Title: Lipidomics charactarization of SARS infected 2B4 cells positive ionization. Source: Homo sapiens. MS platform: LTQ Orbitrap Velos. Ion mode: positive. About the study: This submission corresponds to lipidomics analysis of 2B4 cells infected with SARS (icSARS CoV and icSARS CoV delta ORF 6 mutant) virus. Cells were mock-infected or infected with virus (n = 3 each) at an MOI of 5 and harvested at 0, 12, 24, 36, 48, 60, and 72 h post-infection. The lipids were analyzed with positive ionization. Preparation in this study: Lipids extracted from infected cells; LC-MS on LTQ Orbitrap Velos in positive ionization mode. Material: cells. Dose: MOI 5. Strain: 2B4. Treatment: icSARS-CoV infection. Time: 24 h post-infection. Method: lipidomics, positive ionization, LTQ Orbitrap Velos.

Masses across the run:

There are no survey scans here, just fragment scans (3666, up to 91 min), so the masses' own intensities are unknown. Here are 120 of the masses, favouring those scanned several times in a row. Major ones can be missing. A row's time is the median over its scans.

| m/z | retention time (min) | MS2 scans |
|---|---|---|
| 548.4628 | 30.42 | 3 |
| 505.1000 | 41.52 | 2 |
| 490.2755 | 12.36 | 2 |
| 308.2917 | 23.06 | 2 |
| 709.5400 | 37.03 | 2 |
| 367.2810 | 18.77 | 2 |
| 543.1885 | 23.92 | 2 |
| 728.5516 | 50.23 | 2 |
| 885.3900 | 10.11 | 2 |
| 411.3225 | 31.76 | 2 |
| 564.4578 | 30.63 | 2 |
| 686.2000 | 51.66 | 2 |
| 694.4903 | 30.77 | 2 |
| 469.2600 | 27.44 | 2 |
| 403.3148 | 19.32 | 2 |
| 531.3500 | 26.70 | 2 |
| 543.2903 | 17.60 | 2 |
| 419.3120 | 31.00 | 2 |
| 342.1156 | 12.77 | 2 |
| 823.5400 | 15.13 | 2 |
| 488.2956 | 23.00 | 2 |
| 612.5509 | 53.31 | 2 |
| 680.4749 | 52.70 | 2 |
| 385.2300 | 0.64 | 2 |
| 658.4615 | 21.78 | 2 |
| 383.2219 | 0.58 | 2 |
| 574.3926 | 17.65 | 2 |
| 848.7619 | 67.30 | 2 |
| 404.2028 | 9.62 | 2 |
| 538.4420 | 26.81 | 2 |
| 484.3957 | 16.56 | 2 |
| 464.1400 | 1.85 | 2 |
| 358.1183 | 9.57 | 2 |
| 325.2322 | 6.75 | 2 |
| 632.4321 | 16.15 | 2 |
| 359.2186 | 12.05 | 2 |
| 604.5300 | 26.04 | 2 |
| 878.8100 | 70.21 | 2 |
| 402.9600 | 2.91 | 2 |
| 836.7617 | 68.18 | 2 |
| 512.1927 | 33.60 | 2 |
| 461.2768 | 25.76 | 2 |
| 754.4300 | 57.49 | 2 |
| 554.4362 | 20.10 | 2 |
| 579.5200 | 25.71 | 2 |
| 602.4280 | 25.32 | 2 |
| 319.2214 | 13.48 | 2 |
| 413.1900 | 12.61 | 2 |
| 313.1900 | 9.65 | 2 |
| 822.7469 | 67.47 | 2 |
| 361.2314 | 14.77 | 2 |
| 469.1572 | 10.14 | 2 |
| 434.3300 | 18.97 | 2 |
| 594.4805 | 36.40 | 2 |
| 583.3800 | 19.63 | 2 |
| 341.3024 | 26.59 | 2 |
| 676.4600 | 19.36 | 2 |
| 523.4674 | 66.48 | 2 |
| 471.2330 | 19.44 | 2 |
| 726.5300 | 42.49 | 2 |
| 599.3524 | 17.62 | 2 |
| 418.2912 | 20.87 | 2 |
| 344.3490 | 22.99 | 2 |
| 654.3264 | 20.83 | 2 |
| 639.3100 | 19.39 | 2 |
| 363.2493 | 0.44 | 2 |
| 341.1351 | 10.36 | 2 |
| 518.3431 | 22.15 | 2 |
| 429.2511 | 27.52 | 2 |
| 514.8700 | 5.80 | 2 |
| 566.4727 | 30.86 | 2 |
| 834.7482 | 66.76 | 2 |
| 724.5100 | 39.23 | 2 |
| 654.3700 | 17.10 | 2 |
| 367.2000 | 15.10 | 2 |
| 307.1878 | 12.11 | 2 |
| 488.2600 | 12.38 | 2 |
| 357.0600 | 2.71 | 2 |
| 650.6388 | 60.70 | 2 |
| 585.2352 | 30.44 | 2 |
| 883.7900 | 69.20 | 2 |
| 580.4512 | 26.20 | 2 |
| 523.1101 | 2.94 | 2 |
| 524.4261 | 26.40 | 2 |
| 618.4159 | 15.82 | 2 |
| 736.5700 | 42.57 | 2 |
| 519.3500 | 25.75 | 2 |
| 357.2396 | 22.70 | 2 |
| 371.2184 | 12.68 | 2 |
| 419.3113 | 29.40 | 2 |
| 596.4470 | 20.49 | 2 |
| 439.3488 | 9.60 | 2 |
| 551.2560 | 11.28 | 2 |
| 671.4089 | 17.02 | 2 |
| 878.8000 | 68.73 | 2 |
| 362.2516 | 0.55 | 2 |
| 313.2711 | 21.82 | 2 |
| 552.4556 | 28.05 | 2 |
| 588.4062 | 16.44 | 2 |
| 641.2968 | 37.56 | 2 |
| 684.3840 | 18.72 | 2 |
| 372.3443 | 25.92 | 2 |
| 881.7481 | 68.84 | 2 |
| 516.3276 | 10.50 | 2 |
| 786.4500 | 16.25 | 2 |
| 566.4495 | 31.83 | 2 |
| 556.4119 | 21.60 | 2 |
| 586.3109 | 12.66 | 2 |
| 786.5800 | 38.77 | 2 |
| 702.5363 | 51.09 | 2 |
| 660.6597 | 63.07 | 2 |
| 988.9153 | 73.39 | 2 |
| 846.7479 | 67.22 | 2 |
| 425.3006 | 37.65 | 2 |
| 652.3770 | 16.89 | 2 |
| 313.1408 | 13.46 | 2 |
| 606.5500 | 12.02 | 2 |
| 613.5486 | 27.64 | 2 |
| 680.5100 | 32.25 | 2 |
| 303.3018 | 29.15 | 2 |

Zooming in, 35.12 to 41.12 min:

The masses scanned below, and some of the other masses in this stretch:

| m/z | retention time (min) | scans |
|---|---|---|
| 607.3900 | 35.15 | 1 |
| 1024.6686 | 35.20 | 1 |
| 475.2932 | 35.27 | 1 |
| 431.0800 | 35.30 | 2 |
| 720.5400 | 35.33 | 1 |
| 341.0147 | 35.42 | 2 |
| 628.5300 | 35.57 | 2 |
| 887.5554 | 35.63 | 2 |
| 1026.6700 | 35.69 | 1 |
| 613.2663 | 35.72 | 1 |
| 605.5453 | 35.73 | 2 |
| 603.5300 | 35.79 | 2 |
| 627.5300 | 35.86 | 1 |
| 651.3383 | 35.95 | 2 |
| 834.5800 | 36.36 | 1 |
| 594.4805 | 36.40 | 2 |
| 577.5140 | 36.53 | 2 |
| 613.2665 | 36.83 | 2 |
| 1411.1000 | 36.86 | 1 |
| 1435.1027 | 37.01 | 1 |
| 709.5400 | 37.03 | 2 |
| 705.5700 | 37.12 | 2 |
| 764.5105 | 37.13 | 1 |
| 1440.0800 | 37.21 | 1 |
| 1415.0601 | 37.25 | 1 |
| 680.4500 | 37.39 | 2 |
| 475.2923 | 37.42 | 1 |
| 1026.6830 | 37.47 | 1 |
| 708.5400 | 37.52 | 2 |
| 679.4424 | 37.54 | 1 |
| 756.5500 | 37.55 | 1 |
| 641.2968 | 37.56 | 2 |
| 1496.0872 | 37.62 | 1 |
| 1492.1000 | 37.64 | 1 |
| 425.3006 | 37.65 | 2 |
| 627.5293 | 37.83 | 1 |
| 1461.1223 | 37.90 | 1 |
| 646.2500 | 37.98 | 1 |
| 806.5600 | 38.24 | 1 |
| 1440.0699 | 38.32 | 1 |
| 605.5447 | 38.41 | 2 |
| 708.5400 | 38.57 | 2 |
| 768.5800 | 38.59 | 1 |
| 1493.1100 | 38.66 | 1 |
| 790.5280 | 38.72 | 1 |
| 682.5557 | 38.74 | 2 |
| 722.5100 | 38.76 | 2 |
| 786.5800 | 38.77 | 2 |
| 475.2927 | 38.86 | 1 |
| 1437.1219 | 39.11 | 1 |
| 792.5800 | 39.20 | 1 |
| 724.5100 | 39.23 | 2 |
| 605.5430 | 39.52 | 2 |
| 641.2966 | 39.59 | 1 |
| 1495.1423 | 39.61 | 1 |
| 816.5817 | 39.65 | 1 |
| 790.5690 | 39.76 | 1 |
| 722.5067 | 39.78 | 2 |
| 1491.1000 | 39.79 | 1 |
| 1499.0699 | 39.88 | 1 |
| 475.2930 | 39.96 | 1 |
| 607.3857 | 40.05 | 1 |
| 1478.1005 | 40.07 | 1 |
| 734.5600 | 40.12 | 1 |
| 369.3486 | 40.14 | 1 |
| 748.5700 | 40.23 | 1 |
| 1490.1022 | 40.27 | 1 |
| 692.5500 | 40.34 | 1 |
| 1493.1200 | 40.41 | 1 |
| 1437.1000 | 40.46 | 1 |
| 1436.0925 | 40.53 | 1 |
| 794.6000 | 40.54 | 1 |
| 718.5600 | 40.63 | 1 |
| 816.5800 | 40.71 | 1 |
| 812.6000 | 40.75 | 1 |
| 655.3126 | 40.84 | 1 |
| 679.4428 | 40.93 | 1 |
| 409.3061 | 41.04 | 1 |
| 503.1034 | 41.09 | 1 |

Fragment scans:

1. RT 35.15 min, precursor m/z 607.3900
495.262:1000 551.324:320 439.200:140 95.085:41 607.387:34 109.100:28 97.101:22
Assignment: Ion C38H56O4P+, likely [M+H]+ of C38H55O4P; structure open. Confidence 0.86.
Fragment ions: 607.387 C38H56O4P+ precursor; 551.324 C34H48O4P+ (C4H8 lost); 495.262 C30H40O4P+; 439.200 C26H32O4P+; 95.085 C7H11+
Structure candidates for C38H55O4P [M+H]+, most likely first: CC(C)(C)c1ccc(OP(=O)(Oc2ccc(C(C)(C)C)cc2C(C)(C)C)Oc2ccc(C(C)(C)C)cc2C(C)(C)C)cc1 (in silico): 16%; (2-tert-butylphenyl) bis(2,4-ditert-butylphenyl) phosphate, CC(C)(C)c1ccc(OP(=O)(Oc2ccccc2C(C)(C)C)Oc2ccc(C(C)(C)C)cc2C(C)(C)C)c(C(C)(C)C)c1: 4%; not listed: 80%

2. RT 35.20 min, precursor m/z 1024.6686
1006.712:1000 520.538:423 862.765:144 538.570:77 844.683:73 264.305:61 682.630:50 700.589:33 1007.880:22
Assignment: Ion formula probably C52H98NO18+. A better scan would help confirm this. Some main peaks are unassigned, so the spectrum may be mixed.

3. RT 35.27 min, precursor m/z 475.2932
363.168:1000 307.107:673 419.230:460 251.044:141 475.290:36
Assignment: Ion C28H44O4P+, likely [M+H]+ of C28H43O4P; structure open. Confidence 0.99.
Fragment ions: 475.290 C28H44O4P+ precursor; 419.230 C24H36O4P+ (C4H8 lost); 363.168 C20H28O4P+; 307.107 C16H20O4P+; 251.044 C12H12O4P+
Structure candidates for C28H43O4P [M+H]+, most likely first: bis(2,4-ditert-butylphenyl) hydrogen phosphate, CC(C)(C)c1ccc(OP(=O)(O)Oc2ccc(C(C)(C)C)cc2C(C)(C)C)c(C(C)(C)C)c1: 36%; not listed: 64%

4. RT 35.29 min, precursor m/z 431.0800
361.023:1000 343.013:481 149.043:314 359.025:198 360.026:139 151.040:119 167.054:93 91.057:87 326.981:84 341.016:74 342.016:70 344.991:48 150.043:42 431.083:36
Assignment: Likely metal adduct ion. Confidence 0.54.

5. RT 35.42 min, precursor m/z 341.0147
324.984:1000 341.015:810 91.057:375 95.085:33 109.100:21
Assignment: Candidate ion formulas, none certain: C14H14ClN2O2S2+ 0.36; C10H13O11S+ 0.20; C13H14N2O3PS2+ 0.08.

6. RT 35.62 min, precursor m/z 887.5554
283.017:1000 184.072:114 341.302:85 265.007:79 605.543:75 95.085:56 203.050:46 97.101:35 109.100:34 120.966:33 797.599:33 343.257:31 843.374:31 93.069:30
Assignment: Ion C45H85NaO13P+, likely [M+Na]+ of C45H85O13P; structure open. Confidence 0.94.
Fragment ions: 341.302 C21H41O3+; 283.017 C6H13NaO9P+; 265.007 C6H11NaO8P+; 203.050 C6H12NaO6+; 95.085 C7H11+

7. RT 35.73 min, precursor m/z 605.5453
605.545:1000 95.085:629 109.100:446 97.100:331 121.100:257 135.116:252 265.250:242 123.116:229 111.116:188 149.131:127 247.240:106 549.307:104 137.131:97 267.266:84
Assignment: Ion C39H73O4+, likely [M+H-H2O]+ of C39H74O5; structure open. Confidence 0.95.
Fragment ions: 605.545 C39H73O4+ precursor; 267.266 C18H35O+; 265.250 C18H33O+; 247.240 C18H31+; 149.131 C11H17+; 137.131 C10H17+; 135.116 C10H15+; 123.116 C9H15+; 121.100 C9H13+; 111.116 C8H15+; 109.100 C8H13+; 97.100 C7H13+; 95.085 C7H11+

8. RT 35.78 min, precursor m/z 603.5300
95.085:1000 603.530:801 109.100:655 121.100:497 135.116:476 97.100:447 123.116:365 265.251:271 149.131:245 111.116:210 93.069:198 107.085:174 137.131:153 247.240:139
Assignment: Ion C39H71O4+, likely [M+H-H2O]+ of C39H72O5; structure open. Confidence 0.95.
Fragment ions: 603.530 C39H71O4+ precursor; 265.251 C18H33O+; 247.240 C18H31+; 149.131 C11H17+; 137.131 C10H17+; 135.116 C10H15+; 123.116 C9H15+; 121.100 C9H13+; 111.116 C8H15+; 109.100 C8H13+; 107.085 C8H11+; 97.100 C7H13+; 95.085 C7H11+; 93.069 C7H9+

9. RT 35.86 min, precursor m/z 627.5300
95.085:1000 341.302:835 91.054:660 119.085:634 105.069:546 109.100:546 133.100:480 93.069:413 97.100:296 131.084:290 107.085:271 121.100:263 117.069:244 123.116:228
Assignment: Ion C41H71O4+, likely [M+H-H2O]+ of C41H72O5; structure open. Confidence 0.94.
Fragment ions: 341.302 C21H41O3+; 133.100 C10H13+; 131.084 C10H11+; 123.116 C9H15+; 121.100 C9H13+; 119.085 C9H11+; 117.069 C9H9+; 109.100 C8H13+; 107.085 C8H11+; 105.069 C8H9+; 97.100 C7H13+; 95.085 C7H11+; 93.069 C7H9+; 91.054 C7H7+

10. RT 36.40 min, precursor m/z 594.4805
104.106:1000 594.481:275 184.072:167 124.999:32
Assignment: Composition C32H69NO6P+; not identified further. Confidence 1.00.
Fragment ions: 594.481 C32H69NO6P+ precursor; 184.072 C5H15NO4P+; 104.106 C5H14NO+

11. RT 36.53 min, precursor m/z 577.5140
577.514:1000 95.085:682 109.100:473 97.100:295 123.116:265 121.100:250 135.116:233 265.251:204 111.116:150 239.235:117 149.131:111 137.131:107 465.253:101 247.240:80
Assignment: Composition C37H69O4+; not identified further. Confidence 1.00.
Fragment ions: 577.514 C37H69O4+ precursor; 265.251 C18H33O+; 247.240 C18H31+; 239.235 C16H31O+; 149.131 C11H17+; 137.131 C10H17+; 135.116 C10H15+; 123.116 C9H15+; 121.100 C9H13+; 111.116 C8H15+; 109.100 C8H13+; 97.100 C7H13+; 95.085 C7H11+

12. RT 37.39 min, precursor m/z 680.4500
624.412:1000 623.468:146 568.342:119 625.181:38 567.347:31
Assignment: Ion formula probably C42H64O5P+. What was isolated is the M+1 isotope of that ion.

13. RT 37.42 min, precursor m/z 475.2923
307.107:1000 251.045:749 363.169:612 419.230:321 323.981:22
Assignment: Ion C28H44O4P+, likely [M+H]+ of C28H43O4P; structure open. Confidence 0.99.
Fragment ions: 419.230 C24H36O4P+ (C4H8 lost); 363.169 C20H28O4P+; 307.107 C16H20O4P+; 251.045 C12H12O4P+
Structure candidates for C28H43O4P [M+H]+, most likely first: bis(2,4-ditert-butylphenyl) hydrogen phosphate, CC(C)(C)c1ccc(OP(=O)(O)Oc2ccc(C(C)(C)C)cc2C(C)(C)C)c(C(C)(C)C)c1: 35%; not listed: 65%

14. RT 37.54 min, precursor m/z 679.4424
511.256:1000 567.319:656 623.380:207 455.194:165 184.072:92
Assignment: Ion C42H64O5P+, likely [M+H]+ of C42H63O5P; structure open. Confidence 0.81.
Fragment ions: 623.380 C38H56O5P+ (C4H8 lost); 567.319 C34H48O5P+; 511.256 C30H40O5P+; 455.194 C26H32O5P+

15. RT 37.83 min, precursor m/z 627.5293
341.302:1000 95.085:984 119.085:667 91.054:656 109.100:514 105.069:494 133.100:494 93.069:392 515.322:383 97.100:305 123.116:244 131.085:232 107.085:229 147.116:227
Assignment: Ion C41H71O4+, likely [M+H-H2O]+ of C41H72O5; structure open. Confidence 0.94. Likely class: Glycerolipids.
Fragment ions: 341.302 C21H41O3+; 147.116 C11H15+; 133.100 C10H13+; 131.085 C10H11+; 123.116 C9H15+; 119.085 C9H11+; 109.100 C8H13+; 107.085 C8H11+; 105.069 C8H9+; 97.100 C7H13+; 95.085 C7H11+; 93.069 C7H9+; 91.054 C7H7+

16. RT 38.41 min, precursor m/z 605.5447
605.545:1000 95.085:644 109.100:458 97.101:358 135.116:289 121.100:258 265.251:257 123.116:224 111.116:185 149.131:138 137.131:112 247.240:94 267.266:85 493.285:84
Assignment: Ion C39H73O4+, likely [M+H-H2O]+ of C39H74O5; structure open. Confidence 0.95. Likely class: Glycerolipids.
Fragment ions: 605.545 C39H73O4+ precursor; 267.266 C18H35O+; 265.251 C18H33O+; 247.240 C18H31+; 149.131 C11H17+; 137.131 C10H17+; 135.116 C10H15+; 123.116 C9H15+; 121.100 C9H13+; 111.116 C8H15+; 109.100 C8H13+; 97.101 C7H13+; 95.085 C7H11+

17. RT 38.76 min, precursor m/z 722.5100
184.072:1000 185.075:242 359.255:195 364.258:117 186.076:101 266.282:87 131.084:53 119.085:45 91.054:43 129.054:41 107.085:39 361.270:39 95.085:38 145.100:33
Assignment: Composition C41H73NO7P+; not identified further. Confidence 1.00. Likely class: Glycerophospholipids.
Fragment ions: 364.258 C18H39NO4P+; 359.255 C23H35O3+; 266.282 C18H36N+; 184.072 C5H15NO4P+; 131.084 C10H11+; 129.054 C6H9O3+; 119.085 C9H11+; 91.054 C7H7+

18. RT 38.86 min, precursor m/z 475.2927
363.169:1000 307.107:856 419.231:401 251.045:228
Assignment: Ion C28H44O4P+, likely [M+H]+ of C28H43O4P; structure open. Confidence 0.99.
Fragment ions: 419.231 C24H36O4P+ (C4H8 lost); 363.169 C20H28O4P+; 307.107 C16H20O4P+; 251.045 C12H12O4P+
Structure candidates for C28H43O4P [M+H]+, most likely first: bis(2,4-ditert-butylphenyl) hydrogen phosphate, CC(C)(C)c1ccc(OP(=O)(O)Oc2ccc(C(C)(C)C)cc2C(C)(C)C)c(C(C)(C)C)c1: 36%; not listed: 64%

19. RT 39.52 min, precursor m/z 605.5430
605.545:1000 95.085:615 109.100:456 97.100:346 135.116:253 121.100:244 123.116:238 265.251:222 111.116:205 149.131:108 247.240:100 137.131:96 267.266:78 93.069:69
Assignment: Ion C39H73O4+, likely [M+H-H2O]+ of C39H74O5; structure open. Confidence 0.95.
Fragment ions: 605.545 C39H73O4+ precursor; 267.266 C18H35O+; 265.251 C18H33O+; 247.240 C18H31+; 149.131 C11H17+; 137.131 C10H17+; 135.116 C10H15+; 123.116 C9H15+; 121.100 C9H13+; 111.116 C8H15+; 109.100 C8H13+; 97.100 C7H13+; 95.085 C7H11+; 93.069 C7H9+

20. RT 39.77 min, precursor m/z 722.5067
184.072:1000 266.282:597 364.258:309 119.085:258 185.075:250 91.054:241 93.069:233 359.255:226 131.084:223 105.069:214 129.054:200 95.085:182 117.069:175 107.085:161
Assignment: Composition C41H73NO7P+; not identified further. Confidence 0.98.
Fragment ions: 364.258 C18H39NO4P+; 359.255 C23H35O3+; 266.282 C18H36N+; 184.072 C5H15NO4P+; 131.084 C10H11+; 129.054 C6H9O3+; 119.085 C9H11+; 117.069 C9H9+; 107.085 C8H11+; 105.069 C8H9+; 95.085 C7H11+; 93.069 C7H9+; 91.054 C7H7+

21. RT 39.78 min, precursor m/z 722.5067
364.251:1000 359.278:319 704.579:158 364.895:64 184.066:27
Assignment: Composition C41H73NO7P+; not identified further. A better scan would help confirm this. Confidence 0.96.

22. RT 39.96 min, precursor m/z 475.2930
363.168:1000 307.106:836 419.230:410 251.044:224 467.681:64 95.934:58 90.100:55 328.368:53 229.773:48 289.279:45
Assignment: Ion C28H44O4P+, likely [M+H]+ of C28H43O4P; structure open. Confidence 0.99. Likely class: Organic phosphoric acids and derivatives.
Fragment ions: 419.230 C24H36O4P+ (C4H8 lost); 363.168 C20H28O4P+; 307.106 C16H20O4P+; 251.044 C12H12O4P+
Structure candidates for C28H43O4P [M+H]+, most likely first: bis(2,4-ditert-butylphenyl) hydrogen phosphate, CC(C)(C)c1ccc(OP(=O)(O)Oc2ccc(C(C)(C)C)cc2C(C)(C)C)c(C(C)(C)C)c1: 35%; not listed: 65%

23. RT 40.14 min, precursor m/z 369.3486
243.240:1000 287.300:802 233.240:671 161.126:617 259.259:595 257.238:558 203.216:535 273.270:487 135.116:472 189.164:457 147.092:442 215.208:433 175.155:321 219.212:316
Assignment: Ion formula probably C27H45+. A better scan would help confirm this. Some main peaks are unassigned, so the spectrum may be mixed.

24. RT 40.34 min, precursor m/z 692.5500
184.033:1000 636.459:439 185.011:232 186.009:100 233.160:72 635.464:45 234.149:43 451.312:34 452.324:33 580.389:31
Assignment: Ion formula probably C38H79NO7P+. A better scan would help confirm this. Some main peaks are unassigned, so the spectrum may be mixed.

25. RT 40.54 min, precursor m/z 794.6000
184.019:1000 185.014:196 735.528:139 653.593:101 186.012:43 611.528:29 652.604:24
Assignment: Composition C46H85NO7P+; not identified further. A better scan would help confirm this. Some main peaks are unassigned, so the spectrum may be mixed.

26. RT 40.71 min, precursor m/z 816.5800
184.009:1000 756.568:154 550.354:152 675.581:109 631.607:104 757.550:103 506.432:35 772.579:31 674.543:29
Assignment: Ion formula probably C46H84NNaO7P+. Another ion of the same compound would help confirm this.

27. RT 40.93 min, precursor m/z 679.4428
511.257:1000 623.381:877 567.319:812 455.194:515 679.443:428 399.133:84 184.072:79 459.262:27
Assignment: Ion C42H64O5P+, likely [M+H]+ of C42H63O5P; structure open. Confidence 0.81. Likely class: Organic phosphoric acids and derivatives.
Fragment ions: 679.443 C42H64O5P+ precursor; 623.381 C38H56O5P+ (C4H8 lost); 567.319 C34H48O5P+; 511.257 C30H40O5P+; 455.194 C26H32O5P+; 399.133 C22H24O5P+

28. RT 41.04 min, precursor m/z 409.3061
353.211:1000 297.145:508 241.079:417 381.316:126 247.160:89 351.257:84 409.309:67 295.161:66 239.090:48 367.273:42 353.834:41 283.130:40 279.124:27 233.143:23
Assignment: Ion formula probably C28H41O2+. A better scan would help confirm this. Some main peaks are unassigned, so the spectrum may be mixed.

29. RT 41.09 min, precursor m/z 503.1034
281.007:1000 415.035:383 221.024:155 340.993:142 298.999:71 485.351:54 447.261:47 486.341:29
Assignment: Likely siloxane background ion. A better scan would help confirm this. Confidence 0.93.

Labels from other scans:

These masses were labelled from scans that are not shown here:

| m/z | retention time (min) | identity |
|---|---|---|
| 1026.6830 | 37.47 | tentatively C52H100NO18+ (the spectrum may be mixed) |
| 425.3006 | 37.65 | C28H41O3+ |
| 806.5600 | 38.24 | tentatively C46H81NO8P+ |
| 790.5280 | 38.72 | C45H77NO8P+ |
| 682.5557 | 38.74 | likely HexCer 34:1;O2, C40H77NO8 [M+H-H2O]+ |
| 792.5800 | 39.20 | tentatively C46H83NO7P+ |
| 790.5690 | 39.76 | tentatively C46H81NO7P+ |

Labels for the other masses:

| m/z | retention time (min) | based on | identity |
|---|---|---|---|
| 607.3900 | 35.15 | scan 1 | probably C38H55O4P [M+H]+ |
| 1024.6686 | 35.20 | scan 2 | tentatively C52H98NO18+ (the spectrum may be mixed) |
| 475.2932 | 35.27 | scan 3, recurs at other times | probably C28H43O4P [M+H]+ (perhaps background, or a peak's tail) |
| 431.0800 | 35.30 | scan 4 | probably a metal adduct ion |
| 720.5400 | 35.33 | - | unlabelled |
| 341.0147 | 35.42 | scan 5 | unlabelled |
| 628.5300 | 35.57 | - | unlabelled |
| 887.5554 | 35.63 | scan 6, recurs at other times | probably C45H85O13P [M+Na]+ (perhaps background, or a peak's tail) |
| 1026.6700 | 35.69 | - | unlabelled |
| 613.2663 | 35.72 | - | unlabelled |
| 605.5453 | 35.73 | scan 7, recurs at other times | probably C39H74O5 [M+H-H2O]+ (perhaps background, or a peak's tail) |
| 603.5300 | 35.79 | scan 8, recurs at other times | probably C39H72O5 [M+H-H2O]+ (perhaps background, or a peak's tail) |
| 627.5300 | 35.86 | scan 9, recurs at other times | probably C41H72O5 [M+H-H2O]+ (perhaps background, or a peak's tail) |
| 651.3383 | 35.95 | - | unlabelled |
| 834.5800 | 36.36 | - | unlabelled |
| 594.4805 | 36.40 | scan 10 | C32H69NO6P+ |
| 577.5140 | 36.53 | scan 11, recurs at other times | C37H69O4+ (perhaps background, or a peak's tail) |
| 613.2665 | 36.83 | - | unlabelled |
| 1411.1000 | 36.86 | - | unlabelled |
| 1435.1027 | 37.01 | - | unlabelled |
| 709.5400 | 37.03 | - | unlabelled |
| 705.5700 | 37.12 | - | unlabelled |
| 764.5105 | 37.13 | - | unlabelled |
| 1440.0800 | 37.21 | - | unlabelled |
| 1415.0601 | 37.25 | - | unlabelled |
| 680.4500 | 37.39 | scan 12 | perhaps an isotope peak of C42H64O5P+ |
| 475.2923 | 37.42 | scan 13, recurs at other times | probably C28H43O4P [M+H]+ (perhaps background, or a peak's tail) |
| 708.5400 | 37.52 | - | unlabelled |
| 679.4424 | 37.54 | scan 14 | probably C42H63O5P [M+H]+ |
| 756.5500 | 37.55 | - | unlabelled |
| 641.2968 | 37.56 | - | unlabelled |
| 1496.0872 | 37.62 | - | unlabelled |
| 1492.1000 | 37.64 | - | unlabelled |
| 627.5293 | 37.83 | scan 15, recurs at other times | probably C41H72O5 [M+H-H2O]+ (perhaps background, or a peak's tail) |
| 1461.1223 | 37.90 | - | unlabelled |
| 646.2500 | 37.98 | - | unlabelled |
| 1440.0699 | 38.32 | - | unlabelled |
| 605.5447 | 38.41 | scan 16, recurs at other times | probably C39H74O5 [M+H-H2O]+ (perhaps background, or a peak's tail) |
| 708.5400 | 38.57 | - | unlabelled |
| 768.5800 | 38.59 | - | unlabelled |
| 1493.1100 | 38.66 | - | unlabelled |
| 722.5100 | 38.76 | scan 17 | C41H73NO7P+ |
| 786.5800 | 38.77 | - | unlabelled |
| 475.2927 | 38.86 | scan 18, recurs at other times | probably C28H43O4P [M+H]+ (perhaps background, or a peak's tail) |
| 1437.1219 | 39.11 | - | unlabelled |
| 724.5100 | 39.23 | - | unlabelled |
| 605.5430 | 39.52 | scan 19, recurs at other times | probably C39H74O5 [M+H-H2O]+ (perhaps background, or a peak's tail) |
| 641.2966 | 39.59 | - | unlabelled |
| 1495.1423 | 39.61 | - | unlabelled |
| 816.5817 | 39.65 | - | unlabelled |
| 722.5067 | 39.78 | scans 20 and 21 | C41H73NO7P+ |
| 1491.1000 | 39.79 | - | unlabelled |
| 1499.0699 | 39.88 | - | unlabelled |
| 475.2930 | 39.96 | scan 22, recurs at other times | probably C28H43O4P [M+H]+ (perhaps background, or a peak's tail) |
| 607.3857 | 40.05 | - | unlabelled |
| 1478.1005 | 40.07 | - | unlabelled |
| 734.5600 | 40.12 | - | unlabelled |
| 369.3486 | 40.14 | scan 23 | tentatively C27H45+ (the spectrum may be mixed) |
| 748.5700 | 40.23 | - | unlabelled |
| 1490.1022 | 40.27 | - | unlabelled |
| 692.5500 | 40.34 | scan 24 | tentatively C38H79NO7P+ (the spectrum may be mixed) |
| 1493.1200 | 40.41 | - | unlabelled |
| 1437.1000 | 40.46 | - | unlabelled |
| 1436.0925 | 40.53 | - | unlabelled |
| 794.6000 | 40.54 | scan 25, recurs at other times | probably C46H85NO7P+ (the spectrum may be mixed) (perhaps background, or a peak's tail) |
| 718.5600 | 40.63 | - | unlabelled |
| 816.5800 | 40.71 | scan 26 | tentatively C46H84NNaO7P+ |
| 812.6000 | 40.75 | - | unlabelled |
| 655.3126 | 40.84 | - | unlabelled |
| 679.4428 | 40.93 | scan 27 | probably C42H63O5P [M+H]+ |
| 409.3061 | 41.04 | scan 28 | tentatively C28H41O2+ (the spectrum may be mixed) |
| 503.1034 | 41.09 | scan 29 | probably a siloxane background ion |